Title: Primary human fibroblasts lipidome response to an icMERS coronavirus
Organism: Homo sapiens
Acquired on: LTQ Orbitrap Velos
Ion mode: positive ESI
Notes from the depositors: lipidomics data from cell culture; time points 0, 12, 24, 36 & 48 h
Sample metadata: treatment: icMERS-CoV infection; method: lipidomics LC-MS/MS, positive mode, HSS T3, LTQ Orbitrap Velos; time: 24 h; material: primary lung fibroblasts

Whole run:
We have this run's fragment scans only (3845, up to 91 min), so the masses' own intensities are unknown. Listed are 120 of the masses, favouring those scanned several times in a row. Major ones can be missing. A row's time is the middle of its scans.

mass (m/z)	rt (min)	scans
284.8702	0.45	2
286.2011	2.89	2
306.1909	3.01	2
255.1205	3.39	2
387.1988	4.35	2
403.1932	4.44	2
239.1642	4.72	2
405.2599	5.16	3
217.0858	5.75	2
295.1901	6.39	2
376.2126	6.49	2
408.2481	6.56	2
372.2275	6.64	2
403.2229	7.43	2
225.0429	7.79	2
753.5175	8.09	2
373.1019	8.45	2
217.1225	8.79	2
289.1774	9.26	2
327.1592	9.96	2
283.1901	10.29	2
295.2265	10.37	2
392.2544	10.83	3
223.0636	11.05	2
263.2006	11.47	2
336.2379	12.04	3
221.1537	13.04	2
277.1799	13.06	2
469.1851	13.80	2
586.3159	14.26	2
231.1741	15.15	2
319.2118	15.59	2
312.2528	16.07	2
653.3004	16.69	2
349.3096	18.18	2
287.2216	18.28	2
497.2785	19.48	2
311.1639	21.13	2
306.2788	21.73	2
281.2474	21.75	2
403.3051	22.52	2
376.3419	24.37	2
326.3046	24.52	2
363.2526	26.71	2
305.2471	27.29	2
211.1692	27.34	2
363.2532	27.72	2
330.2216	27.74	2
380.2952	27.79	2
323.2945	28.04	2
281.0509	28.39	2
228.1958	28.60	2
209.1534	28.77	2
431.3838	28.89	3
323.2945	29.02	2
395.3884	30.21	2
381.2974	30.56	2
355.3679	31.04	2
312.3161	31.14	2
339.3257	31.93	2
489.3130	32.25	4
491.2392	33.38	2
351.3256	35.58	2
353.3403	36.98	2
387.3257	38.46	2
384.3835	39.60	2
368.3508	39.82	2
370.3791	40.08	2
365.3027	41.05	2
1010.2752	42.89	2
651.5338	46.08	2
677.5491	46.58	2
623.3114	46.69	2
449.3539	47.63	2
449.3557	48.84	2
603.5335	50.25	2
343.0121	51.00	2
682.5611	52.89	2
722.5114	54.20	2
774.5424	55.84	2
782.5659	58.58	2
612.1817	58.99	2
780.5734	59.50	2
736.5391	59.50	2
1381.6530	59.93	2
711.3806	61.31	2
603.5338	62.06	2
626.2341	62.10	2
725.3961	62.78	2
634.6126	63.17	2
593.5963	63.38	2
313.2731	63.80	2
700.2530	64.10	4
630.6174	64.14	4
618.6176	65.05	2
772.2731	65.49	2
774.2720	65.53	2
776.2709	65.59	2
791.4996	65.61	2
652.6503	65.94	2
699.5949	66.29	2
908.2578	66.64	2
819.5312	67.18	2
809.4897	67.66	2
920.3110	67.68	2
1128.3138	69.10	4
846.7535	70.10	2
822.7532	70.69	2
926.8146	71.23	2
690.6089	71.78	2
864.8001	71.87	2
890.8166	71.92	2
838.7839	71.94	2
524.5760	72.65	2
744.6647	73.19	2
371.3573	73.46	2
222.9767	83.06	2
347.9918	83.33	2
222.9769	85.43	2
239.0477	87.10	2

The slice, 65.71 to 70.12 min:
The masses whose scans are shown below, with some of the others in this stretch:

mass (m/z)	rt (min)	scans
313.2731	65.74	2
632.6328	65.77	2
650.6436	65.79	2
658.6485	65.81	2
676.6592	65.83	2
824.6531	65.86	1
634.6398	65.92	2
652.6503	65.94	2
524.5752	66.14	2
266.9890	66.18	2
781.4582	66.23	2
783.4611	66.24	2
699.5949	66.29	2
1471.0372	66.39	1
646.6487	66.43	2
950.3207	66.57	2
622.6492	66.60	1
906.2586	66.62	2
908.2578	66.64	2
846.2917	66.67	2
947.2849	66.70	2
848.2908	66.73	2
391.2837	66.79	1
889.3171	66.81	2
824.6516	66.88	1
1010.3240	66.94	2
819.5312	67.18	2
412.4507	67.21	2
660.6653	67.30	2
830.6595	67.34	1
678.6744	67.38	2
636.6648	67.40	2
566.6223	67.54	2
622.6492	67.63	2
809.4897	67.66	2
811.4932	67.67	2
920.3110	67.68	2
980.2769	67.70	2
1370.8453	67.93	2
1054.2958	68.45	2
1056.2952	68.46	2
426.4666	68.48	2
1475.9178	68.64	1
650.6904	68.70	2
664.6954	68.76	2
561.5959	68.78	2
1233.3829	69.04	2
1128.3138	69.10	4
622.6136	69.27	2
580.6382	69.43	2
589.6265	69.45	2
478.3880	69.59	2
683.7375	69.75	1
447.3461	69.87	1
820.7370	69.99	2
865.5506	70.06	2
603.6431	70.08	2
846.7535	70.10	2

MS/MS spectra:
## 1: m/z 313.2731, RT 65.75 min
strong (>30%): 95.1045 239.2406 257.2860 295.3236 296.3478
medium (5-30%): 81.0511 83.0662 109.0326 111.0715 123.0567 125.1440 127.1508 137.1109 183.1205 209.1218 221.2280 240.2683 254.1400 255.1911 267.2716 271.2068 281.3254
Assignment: The ion is C19H37O3+. This scan alone may not settle the call. Some main peaks are unassigned, so the spectrum may be mixed.

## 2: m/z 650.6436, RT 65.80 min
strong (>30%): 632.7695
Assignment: Ion formula probably C42H84NO3+. Some main peaks are unassigned, so the spectrum may be mixed.

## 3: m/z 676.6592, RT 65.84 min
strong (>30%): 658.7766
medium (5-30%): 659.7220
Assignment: The ion is C44H86NO3+. This scan alone may not settle the call. Some main peaks are unassigned, so the spectrum may be mixed.

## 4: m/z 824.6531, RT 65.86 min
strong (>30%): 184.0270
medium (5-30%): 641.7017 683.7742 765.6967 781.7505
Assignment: Ion formula probably C48H91NO7P+.

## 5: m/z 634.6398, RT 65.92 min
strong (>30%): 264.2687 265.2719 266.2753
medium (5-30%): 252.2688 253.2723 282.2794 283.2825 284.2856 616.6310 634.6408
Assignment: Ion formula probably C42H82NO2+. What was isolated is the M+2 isotope of that ion.

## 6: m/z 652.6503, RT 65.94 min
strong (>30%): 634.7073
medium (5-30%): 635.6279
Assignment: Ion formula probably C42H84NO3+. What was isolated is the M+2 isotope of that ion.

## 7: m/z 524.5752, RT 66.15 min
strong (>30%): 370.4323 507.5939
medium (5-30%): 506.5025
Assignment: Likely inorganic or metal-containing ion.

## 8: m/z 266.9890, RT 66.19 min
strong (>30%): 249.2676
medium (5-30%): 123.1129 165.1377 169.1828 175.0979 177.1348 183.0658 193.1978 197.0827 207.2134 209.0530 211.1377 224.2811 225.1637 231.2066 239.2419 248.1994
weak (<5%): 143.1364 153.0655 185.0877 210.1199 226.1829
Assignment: Likely inorganic or metal-containing ion. This scan alone may not settle the call.

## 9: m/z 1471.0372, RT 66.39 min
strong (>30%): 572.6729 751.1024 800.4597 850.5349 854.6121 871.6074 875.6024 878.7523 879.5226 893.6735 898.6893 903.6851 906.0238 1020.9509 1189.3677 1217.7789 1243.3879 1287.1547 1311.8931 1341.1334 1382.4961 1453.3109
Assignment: Ion formula probably C81H150NO17P2+. Some main peaks are unassigned, so the spectrum may be mixed.

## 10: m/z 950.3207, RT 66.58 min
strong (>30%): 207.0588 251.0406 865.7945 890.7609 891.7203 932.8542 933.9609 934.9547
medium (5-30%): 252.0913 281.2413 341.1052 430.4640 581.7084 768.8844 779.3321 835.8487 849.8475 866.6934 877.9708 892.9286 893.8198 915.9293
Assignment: Likely siloxane background ion. This scan alone may not settle the call.

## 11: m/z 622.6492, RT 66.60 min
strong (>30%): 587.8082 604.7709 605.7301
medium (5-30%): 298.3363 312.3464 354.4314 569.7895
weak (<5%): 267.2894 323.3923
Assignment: The ion is C41H84NO2+. This scan alone may not settle the call.

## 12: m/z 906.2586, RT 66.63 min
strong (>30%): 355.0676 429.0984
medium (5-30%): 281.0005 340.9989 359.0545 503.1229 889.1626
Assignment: Likely siloxane background ion.

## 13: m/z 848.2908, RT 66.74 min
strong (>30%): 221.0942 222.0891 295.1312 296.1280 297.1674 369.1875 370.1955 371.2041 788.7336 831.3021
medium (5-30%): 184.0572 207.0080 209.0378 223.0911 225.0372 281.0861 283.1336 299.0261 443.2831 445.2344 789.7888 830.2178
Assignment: Likely siloxane background ion. This scan alone may not settle the call.

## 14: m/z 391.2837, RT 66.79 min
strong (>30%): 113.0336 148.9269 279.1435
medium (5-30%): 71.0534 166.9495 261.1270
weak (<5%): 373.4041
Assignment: Ion formula probably C24H39O4+. This scan alone may not settle the call. Some main peaks are unassigned, so the spectrum may be mixed.

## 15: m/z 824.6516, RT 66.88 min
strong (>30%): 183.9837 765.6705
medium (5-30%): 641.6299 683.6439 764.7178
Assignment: Ion formula probably C48H91NO7P+. This scan alone may not settle the call. Some main peaks are unassigned, so the spectrum may be mixed.

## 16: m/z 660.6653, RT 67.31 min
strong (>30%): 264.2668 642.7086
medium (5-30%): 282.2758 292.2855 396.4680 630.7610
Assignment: Fragments are those of a ceramide. Mass fits Cer 18:1;O2/26:0, C44H87NO3, as [M+H-H2O]+. Double-bond positions are not determined.

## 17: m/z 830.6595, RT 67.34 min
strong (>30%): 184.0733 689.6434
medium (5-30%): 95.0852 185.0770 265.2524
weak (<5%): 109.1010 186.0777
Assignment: The ion is C47H93NO8P+. Class: Glycerophospholipids.
Peak assignments:
95.0852 = C7H11+
109.1010 = C8H13+
184.0733 = C5H15NO4P+
265.2524 = C18H33O+
689.6434 = C45H85O4+

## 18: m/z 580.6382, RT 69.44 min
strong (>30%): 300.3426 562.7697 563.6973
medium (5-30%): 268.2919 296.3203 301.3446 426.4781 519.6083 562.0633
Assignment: The ion is C39H82NO+. This scan alone may not settle the call.

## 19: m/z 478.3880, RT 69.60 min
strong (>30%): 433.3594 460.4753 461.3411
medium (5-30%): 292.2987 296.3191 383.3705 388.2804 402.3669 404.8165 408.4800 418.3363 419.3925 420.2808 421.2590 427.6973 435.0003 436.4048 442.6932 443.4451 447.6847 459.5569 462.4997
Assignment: Ion formula probably C29H52NO4+. This scan alone may not settle the call.

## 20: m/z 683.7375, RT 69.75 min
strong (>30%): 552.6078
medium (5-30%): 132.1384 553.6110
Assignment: Likely inorganic or metal-containing ion.

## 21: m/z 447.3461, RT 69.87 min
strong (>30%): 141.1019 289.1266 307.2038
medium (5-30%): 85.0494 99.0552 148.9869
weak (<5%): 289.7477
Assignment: Small ions: 141.1019 C7H13N2O+, 99.0552 C4H7N2O+.

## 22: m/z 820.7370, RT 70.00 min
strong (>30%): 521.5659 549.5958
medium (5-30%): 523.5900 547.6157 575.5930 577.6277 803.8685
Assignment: Ion formula probably C51H98NO6+.
Peak assignments:
521.5659 = C36H73O+
547.6157 = C39H79+
549.5958 = C38H77O+
577.6277 = C40H81O+

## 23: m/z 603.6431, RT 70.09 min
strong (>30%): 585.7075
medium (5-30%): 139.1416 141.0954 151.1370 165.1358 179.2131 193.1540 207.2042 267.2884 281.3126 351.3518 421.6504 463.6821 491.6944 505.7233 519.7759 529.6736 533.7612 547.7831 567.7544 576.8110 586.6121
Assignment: Ion formula probably C42H83O+. This scan alone may not settle the call. Some main peaks are unassigned, so the spectrum may be mixed.

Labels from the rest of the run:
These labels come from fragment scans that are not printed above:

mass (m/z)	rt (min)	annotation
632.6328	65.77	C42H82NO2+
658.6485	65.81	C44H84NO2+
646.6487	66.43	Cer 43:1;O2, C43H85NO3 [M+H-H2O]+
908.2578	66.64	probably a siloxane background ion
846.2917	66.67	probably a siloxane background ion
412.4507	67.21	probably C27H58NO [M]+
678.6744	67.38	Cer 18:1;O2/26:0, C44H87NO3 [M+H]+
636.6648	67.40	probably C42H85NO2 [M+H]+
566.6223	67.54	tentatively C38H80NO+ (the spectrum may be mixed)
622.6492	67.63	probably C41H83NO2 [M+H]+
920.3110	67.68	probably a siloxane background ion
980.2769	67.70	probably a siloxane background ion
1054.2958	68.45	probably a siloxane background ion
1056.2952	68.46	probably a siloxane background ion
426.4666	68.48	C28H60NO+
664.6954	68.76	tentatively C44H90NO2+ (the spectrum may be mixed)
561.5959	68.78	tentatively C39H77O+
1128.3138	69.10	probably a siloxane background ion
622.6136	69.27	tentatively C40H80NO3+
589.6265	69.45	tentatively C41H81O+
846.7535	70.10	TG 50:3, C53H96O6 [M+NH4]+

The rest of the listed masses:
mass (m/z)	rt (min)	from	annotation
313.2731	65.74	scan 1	probably C19H37O3+ (the spectrum may be mixed)
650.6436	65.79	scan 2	tentatively C42H84NO3+ (the spectrum may be mixed)
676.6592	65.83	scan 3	probably C44H86NO3+ (the spectrum may be mixed)
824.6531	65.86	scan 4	tentatively C48H91NO7P+
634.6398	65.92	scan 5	perhaps an isotope peak of C42H82NO2+
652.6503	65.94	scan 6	perhaps an isotope peak of C42H84NO3+
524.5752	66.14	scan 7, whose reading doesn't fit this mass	unassigned
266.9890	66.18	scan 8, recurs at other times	probably an inorganic or metal-containing ion (perhaps background, or a peak's tail)
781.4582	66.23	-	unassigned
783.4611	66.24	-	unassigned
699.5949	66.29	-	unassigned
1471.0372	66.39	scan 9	tentatively C81H150NO17P2+ (the spectrum may be mixed)
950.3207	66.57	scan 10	probably a siloxane background ion
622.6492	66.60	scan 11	probably C41H84NO2+
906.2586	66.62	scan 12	probably a siloxane background ion
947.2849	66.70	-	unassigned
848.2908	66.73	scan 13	probably a siloxane background ion
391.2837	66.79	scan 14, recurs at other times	tentatively C24H39O4+ (the spectrum may be mixed) (perhaps background, or a peak's tail)
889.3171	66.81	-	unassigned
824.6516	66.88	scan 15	tentatively C48H91NO7P+ (the spectrum may be mixed)
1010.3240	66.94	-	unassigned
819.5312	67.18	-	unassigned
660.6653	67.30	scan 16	Cer 18:1;O2/26:0, C44H87NO3 [M+H-H2O]+
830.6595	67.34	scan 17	C47H93NO8P+
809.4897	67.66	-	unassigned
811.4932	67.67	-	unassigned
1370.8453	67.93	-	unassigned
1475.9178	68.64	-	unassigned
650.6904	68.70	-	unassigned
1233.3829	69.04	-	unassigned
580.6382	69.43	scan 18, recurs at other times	probably C39H82NO+ (perhaps background, or a peak's tail)
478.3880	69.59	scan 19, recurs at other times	tentatively C29H52NO4+ (perhaps background, or a peak's tail)
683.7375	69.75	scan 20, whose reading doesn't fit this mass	unassigned
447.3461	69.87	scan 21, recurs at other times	unassigned (perhaps background, or a peak's tail)
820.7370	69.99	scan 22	tentatively C51H98NO6+
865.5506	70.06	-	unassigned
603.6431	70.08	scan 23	tentatively C42H83O+ (the spectrum may be mixed)